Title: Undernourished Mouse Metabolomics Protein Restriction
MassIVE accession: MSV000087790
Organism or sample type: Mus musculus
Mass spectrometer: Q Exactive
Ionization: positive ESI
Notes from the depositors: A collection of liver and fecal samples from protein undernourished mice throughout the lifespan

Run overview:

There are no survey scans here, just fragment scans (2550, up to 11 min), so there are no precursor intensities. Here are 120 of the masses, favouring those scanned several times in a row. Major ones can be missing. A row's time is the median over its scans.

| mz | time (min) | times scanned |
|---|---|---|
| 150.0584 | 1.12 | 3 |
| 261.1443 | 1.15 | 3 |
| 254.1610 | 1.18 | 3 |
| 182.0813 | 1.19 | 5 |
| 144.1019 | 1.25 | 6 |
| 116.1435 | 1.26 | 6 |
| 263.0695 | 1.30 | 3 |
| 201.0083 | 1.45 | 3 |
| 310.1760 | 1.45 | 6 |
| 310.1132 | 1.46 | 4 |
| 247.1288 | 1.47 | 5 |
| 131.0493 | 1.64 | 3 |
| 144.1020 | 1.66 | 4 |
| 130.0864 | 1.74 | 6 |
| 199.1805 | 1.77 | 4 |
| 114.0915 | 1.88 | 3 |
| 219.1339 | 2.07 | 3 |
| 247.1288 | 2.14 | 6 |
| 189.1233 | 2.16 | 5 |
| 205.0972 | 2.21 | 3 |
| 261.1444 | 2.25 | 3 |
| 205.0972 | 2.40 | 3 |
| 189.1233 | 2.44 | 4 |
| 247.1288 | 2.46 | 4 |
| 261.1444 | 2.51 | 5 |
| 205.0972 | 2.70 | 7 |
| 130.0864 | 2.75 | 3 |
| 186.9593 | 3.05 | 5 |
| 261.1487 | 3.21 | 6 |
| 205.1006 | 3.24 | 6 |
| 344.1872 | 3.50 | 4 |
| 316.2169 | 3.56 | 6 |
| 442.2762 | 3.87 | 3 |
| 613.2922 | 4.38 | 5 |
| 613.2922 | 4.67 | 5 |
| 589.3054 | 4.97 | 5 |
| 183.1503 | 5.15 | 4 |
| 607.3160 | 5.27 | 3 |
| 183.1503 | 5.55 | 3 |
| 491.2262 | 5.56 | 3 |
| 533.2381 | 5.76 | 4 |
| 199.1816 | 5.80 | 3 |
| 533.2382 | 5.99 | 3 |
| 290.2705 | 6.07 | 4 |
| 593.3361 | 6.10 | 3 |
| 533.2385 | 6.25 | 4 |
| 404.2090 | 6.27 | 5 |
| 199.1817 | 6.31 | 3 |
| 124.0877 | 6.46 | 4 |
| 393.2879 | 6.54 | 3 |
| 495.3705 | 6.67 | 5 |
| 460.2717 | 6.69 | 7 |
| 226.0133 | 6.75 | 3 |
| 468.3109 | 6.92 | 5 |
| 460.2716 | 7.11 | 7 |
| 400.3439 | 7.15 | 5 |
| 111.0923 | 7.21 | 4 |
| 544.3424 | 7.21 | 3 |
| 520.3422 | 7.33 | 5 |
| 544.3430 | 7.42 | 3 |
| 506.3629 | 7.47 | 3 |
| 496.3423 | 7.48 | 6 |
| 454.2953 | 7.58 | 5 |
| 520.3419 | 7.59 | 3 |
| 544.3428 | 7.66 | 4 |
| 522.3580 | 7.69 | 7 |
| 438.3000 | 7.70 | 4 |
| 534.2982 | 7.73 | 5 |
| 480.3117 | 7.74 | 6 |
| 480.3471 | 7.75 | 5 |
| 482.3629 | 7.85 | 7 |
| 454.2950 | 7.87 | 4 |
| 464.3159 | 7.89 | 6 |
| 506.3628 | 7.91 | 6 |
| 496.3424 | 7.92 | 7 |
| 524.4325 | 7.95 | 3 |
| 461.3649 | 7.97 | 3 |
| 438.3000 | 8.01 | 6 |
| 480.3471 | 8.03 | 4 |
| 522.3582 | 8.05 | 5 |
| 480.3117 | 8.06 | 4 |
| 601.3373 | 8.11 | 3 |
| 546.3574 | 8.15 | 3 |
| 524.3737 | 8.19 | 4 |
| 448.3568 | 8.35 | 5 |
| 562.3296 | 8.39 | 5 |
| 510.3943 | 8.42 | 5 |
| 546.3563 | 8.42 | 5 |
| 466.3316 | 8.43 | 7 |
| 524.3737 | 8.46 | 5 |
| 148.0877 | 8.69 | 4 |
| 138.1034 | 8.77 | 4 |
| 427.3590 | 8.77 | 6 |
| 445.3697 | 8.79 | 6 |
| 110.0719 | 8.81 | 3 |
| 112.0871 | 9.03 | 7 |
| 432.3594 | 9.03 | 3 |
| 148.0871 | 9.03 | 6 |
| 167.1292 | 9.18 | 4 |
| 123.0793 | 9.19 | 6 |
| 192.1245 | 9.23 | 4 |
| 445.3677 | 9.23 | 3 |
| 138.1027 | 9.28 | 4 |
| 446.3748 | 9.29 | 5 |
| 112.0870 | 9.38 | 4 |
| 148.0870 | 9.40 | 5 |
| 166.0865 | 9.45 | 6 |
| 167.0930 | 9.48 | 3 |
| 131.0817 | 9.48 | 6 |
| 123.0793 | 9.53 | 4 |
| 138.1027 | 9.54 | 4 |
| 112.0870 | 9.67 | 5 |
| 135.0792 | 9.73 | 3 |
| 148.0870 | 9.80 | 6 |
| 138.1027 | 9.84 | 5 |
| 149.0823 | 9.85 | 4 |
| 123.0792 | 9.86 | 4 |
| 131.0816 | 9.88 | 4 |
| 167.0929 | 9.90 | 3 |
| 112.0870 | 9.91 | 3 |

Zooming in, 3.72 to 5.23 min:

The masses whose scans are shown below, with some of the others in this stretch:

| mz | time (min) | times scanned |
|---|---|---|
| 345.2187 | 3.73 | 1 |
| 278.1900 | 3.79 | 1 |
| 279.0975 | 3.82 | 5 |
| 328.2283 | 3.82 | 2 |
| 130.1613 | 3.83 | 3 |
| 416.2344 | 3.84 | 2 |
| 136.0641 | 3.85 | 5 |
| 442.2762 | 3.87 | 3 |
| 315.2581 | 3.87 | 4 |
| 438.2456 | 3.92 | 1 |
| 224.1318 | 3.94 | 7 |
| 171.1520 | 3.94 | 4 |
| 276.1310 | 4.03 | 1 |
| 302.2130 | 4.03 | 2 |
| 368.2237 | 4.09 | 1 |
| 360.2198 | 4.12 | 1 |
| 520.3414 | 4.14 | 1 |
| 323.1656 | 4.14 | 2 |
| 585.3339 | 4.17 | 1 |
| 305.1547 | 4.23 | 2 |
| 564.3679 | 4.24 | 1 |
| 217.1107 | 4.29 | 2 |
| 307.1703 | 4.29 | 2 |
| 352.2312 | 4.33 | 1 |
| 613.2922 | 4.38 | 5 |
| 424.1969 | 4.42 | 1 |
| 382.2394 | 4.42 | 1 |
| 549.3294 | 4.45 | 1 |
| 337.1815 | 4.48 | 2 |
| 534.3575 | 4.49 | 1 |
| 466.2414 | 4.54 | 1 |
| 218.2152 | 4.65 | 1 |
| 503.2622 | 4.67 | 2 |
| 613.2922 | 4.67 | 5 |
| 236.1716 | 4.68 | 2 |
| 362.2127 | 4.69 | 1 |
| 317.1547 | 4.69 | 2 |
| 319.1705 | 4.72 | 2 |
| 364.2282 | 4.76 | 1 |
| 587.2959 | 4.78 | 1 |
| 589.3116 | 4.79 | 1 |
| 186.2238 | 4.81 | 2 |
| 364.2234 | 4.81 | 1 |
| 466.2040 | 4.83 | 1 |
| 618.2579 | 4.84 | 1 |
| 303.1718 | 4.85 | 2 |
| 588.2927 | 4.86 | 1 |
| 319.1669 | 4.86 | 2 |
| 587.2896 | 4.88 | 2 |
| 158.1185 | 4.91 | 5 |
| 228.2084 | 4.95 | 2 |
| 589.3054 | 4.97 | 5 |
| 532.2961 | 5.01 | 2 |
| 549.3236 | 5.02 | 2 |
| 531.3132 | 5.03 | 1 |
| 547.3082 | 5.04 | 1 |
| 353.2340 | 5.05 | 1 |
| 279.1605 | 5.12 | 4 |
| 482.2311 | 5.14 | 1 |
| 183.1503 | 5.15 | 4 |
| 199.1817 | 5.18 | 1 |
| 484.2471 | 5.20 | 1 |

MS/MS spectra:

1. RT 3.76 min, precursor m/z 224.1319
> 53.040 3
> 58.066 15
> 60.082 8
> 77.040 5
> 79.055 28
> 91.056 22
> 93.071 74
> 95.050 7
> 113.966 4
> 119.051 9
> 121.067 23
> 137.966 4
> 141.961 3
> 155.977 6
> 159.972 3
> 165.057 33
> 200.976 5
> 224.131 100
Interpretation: Precursor loses C3H9N to 165.057. Low-mass fragments fit 60.082 C3H10N+, 58.066 C3H8N+. Formula: undetermined. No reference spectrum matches.

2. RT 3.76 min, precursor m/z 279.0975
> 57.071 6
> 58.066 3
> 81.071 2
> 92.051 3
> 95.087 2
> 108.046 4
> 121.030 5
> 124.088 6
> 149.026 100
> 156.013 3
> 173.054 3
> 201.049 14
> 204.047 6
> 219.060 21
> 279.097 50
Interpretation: Precursor loses C6H6 to 201.049. Low-mass fragments fit 57.071 C4H9+. Formula: undetermined. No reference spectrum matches.

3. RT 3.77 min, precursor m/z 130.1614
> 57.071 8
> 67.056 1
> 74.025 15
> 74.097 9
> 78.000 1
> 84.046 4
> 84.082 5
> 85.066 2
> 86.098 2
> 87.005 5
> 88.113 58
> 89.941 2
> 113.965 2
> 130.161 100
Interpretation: Precursor loses C3H6 to 88.113, C4H8 to 74.097. Low-mass fragments fit 74.097 C4H12N+. Formula: undetermined. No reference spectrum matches.

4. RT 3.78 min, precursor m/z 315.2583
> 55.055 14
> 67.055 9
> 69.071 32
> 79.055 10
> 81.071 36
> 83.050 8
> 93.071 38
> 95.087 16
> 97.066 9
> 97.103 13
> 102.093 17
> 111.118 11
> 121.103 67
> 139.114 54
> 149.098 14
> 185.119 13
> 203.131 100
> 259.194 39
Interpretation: Low-mass fragments fit 97.066 C6H9O+, 83.050 C5H7O+, 81.071 C6H9+, 69.071 C5H9+, 67.055 C5H7+. Formula: undetermined. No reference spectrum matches.

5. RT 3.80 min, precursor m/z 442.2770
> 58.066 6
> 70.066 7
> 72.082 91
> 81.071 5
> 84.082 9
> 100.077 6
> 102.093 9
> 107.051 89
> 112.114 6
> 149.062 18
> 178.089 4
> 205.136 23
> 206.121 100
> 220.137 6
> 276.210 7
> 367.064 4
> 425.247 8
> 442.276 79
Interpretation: Low-mass fragments fit 72.082 C4H10N+, 70.066 C4H8N+. Formula: undetermined. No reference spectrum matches.

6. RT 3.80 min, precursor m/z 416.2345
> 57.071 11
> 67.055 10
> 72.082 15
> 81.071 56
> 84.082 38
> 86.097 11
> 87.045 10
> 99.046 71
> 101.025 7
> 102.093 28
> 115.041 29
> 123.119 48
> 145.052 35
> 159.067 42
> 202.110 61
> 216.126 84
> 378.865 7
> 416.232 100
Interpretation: Low-mass fragments fit 86.097 C5H12N+, 81.071 C6H9+, 67.055 C5H7+, 57.071 C4H9+. Formula: undetermined. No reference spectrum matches.

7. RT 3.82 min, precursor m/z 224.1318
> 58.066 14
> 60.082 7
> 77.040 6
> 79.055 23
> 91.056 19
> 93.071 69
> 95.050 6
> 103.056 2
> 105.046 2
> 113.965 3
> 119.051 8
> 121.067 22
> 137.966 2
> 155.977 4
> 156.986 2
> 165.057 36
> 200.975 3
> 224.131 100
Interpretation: Precursor loses C3H9N to 165.057. Low-mass fragments fit 60.082 C3H10N+. Formula: undetermined. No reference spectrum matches.

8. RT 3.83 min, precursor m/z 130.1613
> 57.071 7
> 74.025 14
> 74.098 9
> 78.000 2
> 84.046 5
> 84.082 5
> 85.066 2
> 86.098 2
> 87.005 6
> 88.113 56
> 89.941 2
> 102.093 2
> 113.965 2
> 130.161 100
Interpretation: Precursor loses C3H6 to 88.113, C4H8 to 74.098. Low-mass fragments fit 74.098 C4H12N+. Formula: undetermined. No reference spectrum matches.

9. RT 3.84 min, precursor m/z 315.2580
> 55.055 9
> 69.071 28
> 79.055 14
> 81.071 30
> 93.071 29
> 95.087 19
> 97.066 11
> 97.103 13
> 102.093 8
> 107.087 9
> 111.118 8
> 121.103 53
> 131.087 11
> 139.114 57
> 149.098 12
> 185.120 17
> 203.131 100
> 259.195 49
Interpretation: Precursor loses C4H8 to 259.195. Low-mass fragments fit 81.071 C6H9+, 79.055 C6H7+, 69.071 C5H9+, 55.055 C4H7+. Formula: undetermined. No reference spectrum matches.

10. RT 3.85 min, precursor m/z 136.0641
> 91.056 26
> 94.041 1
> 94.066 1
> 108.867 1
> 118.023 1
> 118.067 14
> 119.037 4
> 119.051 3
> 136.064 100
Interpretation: Precursor loses NH3 to 119.037. Low-mass fragments fit 94.066 C6H8N+. Formula: undetermined. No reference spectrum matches.

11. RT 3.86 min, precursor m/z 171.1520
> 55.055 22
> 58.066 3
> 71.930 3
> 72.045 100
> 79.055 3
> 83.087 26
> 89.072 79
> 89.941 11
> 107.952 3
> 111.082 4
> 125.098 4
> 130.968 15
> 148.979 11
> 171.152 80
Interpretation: Low-mass fragments fit 83.087 C6H11+, 72.045 C3H6NO+. Formula: undetermined. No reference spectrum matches.

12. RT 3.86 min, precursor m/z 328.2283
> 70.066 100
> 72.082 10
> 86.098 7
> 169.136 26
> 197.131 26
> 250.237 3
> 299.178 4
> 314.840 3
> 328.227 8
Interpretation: Ranked ion formulas (unconfirmed): C21H30NO2+, score 0.71. Top candidate: [M+H]+ of C21H29NO2. Under C21H30NO2+: peaks explained: 86.098 C5H12N+, 72.082 C4H10N+, 70.066 C4H8N+. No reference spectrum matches.

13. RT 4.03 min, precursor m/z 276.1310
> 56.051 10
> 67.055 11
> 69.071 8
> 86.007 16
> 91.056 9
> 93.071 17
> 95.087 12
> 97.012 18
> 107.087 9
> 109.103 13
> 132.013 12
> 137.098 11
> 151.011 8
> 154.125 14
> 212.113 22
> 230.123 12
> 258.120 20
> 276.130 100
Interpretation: Precursor loses H2O to 258.120, CH2O2 + H2O to 212.113. Low-mass fragments fit 69.071 C5H9+, 67.055 C5H7+. Formula: undetermined. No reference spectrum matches.

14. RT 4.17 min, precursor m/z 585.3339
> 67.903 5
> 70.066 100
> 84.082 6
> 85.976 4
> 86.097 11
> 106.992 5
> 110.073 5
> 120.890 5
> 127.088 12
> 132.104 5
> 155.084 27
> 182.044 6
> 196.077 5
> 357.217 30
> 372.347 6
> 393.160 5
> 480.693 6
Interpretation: Low-mass fragments fit 86.097 C5H12N+, 70.066 C4H8N+. Possible markers: 70.066 (proline immonium). Formula: undetermined. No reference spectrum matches.

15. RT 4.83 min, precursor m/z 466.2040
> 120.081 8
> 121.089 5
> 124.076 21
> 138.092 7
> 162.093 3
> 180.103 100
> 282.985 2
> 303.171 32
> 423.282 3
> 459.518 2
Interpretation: Low-mass fragments fit 138.092 C8H12NO+, 124.076 C7H10NO+, 120.081 C8H10N+. Formula: undetermined. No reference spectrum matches.

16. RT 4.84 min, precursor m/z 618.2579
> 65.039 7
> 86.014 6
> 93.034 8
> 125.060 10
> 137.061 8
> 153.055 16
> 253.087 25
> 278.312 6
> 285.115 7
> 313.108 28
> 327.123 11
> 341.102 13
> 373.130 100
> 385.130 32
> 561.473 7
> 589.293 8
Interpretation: Ranked ion formulas (unconfirmed): C31H40NO12+, score 0.64. Under C31H40NO12+: fragments: 385.130 C21H21O7+, 373.130 C20H21O7+, 341.102 C19H17O6+, 327.123 C19H19O5+, 313.108 C18H17O5+, 253.087 C16H13O3+, 153.055 C8H9O3+, 137.061 C8H9O2+, 125.060 C7H9O2+, 93.034 C6H5O+, 65.039 C5H5+. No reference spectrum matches.

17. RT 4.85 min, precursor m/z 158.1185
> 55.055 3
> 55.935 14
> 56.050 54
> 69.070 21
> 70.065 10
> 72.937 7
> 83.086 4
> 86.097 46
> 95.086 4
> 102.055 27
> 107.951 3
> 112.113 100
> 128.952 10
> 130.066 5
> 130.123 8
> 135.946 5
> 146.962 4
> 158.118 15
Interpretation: Likely formula C8H15NO2 ([M+H]+, ion C8H16NO2+).
Structure candidates for C8H15NO2 [M+H]+, most likely first:
- 2-(ethenylamino)-4-methylpentanoic acid, C=CNC(CC(C)C)C(=O)O: 0.12
- 2-methyl-4-(2-methylpropyl)-1,3-oxazolidin-5-one, CC(C)CC1NC(C)OC1=O: 0.04
- not listed: 0.84
Peak assignments:
- 158.118: C8H16NO2+ precursor
- 130.123: C7H16NO+ (loss of CO)
- 112.113: C7H14N+ (loss of CH2O2)
- 102.055: C4H8NO2+ (loss of C4H8)
- 86.097: C5H12N+ (loss of C3H4O2)
- 83.086: C6H11+ (loss of C2H5NO2)
- 70.065: C4H8N+ (loss of C4H8O2)
- 69.070: C5H9+ (loss of C3H7NO2)
- 56.050: C3H6N+

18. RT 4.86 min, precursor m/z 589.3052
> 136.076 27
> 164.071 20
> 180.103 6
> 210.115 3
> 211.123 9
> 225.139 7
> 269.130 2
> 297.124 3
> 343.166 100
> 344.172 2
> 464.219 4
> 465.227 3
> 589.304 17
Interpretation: Tentatively C=CC1=C(C)C(CC2=NC(=Cc3[nH]c(CC4NC(=O)C(C)=C4CC)c(C)c3CCC(=O)O)C(CCC(=O)O)=C2C)NC1=O (C33H40N4O6, [M+H]+). Likely class: Tetrapyrroles and derivatives.
Structure candidates for C33H40N4O6 [M+H]+, most likely first:
- C=CC1=C(C)C(CC2=NC(=Cc3[nH]c(CC4NC(=O)C(C)=C4CC)c(C)c3CCC(=O)O)C(CCC(=O)O)=C2C)NC1=O: 0.64
- not listed: 0.36
Peak assignments:
- 589.304: C33H41N4O6+ precursor
- 464.219: C26H30N3O5+
- 343.166: C19H23N2O4+
- 225.139: C15H17N2+
- 211.123: C14H15N2+
- 180.103: C10H14NO2+
- 164.071: C9H10NO2+
- 136.076: C8H10NO+

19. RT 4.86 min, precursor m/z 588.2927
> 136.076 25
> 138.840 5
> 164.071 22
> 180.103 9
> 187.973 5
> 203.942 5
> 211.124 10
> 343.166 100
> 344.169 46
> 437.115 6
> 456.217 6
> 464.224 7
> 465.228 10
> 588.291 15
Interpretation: Likely formula C33H38N4O6 ([M+H]+, ion C33H39N4O6+). Likely class: Tetrapyrroles and derivatives. What was isolated is the M+1 isotope of that ion.

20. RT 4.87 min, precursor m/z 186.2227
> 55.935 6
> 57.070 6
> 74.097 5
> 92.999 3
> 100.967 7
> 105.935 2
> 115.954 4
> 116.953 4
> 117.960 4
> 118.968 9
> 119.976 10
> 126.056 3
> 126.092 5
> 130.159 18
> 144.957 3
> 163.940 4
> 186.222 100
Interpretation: Ion formula C12H28N+; adduct and structure open.

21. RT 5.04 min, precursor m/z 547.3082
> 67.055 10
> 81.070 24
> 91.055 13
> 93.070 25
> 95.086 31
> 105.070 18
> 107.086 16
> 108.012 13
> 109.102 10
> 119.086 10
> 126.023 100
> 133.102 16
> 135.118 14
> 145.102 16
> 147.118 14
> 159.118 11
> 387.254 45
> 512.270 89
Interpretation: Likely formula C26H43NO8S ([M+NH4]+, ion C26H47N2O8S+). This scan alone may not settle the call.
Structure candidates for C26H43NO8S [M+NH4]+, most likely first:
- CC(C=CC(=O)NCCS(=O)(=O)O)C1CCC2C3C(O)C(O)C4CC(O)CCC4(C)C3CC(O)C12C: 0.16
- CC(CC(O)C(=O)NCCS(=O)(=O)O)C1CCC2C3C(=O)CC4CC(O)CCC4(C)C3CC(O)C12C (in silico): 0.04
- not listed: 0.80
Peak assignments:
- 512.270: C26H42NO7S+ (loss of H2O + NH3)
- 387.254: C24H35O4+
- 159.118: C12H15+
- 147.118: C11H15+
- 145.102: C11H13+
- 135.118: C10H15+
- 133.102: C10H13+
- 126.023: C2H8NO3S+
- 119.086: C9H11+
- 109.102: C8H13+
- 108.012: C2H6NO2S+
- 107.086: C8H11+
- 105.070: C8H9+
- 95.086: C7H11+
- 93.070: C7H9+
- 91.055: C7H7+
- 81.070: C6H9+
- 67.055: C5H7+

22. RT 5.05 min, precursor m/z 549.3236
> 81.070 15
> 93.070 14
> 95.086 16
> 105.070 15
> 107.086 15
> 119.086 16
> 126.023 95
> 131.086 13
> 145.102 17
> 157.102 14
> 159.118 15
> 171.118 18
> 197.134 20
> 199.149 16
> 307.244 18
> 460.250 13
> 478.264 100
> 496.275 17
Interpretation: [M+NH4]+ of C26H45NO8S; a weak lead is CC(CC(O)C(=O)NCCS(=O)(=O)O)C1CCC2C3C(O)CC4CC(O)CCC4(C)C3CC(O)C12C or something close to it. Likely class: Steroids and steroid derivatives.
Structure candidates for C26H45NO8S [M+NH4]+, most likely first:
- CC(CC(O)C(=O)NCCS(=O)(=O)O)C1CCC2C3C(O)CC4CC(O)CCC4(C)C3CC(O)C12C: 0.25
- CC(CC(O)C(=O)NCCS(=O)(=O)O)C1CC(O)C2C3C(O)CC4CC(O)CCC4(C)C3CCC12C: 0.07
- not listed: 0.68
Peak assignments:
- 496.275: C26H42NO6S+ (loss of 2 H2O + NH3)
- 478.264: C26H40NO5S+
- 460.250: C23H40O7S+•
- 199.149: C15H19+
- 197.134: C15H17+
- 171.118: C13H15+
- 159.118: C12H15+
- 157.102: C12H13+
- 145.102: C11H13+
- 131.086: C10H11+
- 126.023: C2H8NO3S+
- 119.086: C9H11+
- 107.086: C8H11+
- 105.070: C8H9+
- 95.086: C7H11+
- 93.070: C7H9+
- 81.070: C6H9+

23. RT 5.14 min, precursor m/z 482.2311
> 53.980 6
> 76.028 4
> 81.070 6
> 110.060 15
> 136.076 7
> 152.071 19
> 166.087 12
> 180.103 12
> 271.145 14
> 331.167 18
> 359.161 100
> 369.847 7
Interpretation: Ion formula probably C26H32N3O6+. May be an in-source fragment.
Peak assignments:
- 359.161: C19H23N2O5+
- 331.167: C18H23N2O4+
- 271.145: C16H19N2O2+
- 180.103: C10H14NO2+
- 166.087: C9H12NO2+
- 152.071: C8H10NO2+
- 136.076: C8H10NO+
- 110.060: C6H8NO+
- 81.070: C6H9+

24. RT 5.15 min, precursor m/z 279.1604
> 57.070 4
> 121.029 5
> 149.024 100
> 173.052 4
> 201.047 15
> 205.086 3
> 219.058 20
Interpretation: [M+H]+ of C16H22O4; probably Dibutyl phthalate, CCCCOC(=O)c1ccccc1C(=O)OCCCC or a near isomer.
Peak assignments:
- 149.024: C8H5O3+
- 121.029: C7H5O2+
- 57.070: C4H9+

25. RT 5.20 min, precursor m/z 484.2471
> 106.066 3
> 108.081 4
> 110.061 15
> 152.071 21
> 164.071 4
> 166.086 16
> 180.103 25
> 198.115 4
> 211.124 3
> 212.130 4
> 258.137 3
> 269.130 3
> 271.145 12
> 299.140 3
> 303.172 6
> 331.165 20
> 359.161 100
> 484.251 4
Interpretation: Likely formula C26H33N3O6 ([M+H]+, ion C26H34N3O6+). Likely class: Tetrapyrroles and derivatives.
Peak assignments:
- 484.251: C26H34N3O6+ precursor
- 359.161: C19H23N2O5+
- 331.165: C18H23N2O4+
- 303.172: C17H23N2O3+
- 271.145: C16H19N2O2+
- 180.103: C10H14NO2+
- 166.086: C9H12NO2+
- 152.071: C8H10NO2+
- 110.061: C6H8NO+

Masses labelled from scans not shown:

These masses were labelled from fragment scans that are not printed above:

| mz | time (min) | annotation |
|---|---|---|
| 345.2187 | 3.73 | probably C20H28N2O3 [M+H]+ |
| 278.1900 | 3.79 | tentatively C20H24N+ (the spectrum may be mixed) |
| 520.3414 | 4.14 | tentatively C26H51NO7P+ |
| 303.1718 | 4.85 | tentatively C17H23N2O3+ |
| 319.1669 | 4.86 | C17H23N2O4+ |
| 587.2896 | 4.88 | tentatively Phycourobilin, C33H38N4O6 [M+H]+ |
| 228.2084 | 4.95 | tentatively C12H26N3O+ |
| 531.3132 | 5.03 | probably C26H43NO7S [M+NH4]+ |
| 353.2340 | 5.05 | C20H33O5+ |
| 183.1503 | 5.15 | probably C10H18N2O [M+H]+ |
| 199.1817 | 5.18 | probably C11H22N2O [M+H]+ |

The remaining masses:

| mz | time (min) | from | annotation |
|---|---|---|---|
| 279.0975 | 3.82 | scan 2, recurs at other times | no label (perhaps background, or a peak's tail) |
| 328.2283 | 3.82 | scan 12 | no label |
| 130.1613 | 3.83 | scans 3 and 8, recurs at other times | no label (perhaps background, or a peak's tail) |
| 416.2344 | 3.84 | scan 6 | no label |
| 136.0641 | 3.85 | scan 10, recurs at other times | no label (perhaps background, or a peak's tail) |
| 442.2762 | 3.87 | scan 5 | no label |
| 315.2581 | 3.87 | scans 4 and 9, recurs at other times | no label (perhaps background, or a peak's tail) |
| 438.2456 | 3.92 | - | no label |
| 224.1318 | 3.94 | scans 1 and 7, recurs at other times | no label (perhaps background, or a peak's tail) |
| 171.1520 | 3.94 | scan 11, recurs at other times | no label (perhaps background, or a peak's tail) |
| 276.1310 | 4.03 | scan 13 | no label |
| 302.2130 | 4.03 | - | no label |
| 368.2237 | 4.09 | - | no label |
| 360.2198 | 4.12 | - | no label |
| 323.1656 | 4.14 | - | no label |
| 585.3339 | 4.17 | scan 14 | no label |
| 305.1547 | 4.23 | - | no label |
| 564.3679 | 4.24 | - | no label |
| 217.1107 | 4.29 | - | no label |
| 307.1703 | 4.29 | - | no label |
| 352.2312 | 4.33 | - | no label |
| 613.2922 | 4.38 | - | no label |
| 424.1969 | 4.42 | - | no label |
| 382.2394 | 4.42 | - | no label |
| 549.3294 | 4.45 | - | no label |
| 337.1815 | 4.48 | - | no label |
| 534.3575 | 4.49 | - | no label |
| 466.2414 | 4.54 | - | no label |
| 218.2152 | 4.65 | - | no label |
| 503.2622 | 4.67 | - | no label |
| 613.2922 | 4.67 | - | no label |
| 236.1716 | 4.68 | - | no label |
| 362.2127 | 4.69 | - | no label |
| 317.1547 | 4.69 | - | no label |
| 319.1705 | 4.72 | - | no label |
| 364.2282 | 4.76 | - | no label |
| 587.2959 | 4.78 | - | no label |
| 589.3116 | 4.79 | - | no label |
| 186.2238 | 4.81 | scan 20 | probably C12H28N+ |
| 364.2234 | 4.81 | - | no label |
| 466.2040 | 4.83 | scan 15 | no label |
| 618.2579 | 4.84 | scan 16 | no label |
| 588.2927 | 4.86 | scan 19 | perhaps an isotope peak of C33H39N4O6+ |
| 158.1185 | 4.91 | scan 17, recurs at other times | probably C8H15NO2 [M+H]+ (perhaps background, or a peak's tail) |
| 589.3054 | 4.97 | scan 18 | tentatively C=CC1=C(C)C(CC2=NC(=Cc3[nH]c(CC4NC(=O)C(C)=C4CC)c(C)c3CCC(=O)O)C(CCC(=O)O)=C2C)NC1=O, C33H40N4O6 [M+H]+ |
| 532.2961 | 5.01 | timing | probably [M+H]+ of the molecule that gives 549.3236 (C26H45NO8S) |
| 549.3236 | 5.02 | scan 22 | tentatively CC(CC(O)C(=O)NCCS(=O)(=O)O)C1CCC2C3C(O)CC4CC(O)CCC4(C)C3CC(O)C12C or an isomer, C26H45NO8S [M+NH4]+ |
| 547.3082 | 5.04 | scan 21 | probably C26H43NO8S [M+NH4]+ |
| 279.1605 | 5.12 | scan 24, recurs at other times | likely Dibutyl phthalate or an isomer, C16H22O4 [M+H]+, usually a lab contaminant (perhaps background, or a peak's tail) |
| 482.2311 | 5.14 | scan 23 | tentatively C26H32N3O6+ |
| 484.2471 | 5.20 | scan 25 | probably C26H33N3O6 [M+H]+ |

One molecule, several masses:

- At 5.02 min, 2 masses probably come from one molecule, tentatively CC(CC(O)C(=O)NCCS(=O)(=O)O)C1CCC2C3C(O)CC4CC(O)CCC4(C)C3CC(O)C12C or an isomer (C26H45NO8S): 549.3236 [M+NH4]+ and 532.2961 [M+H]+.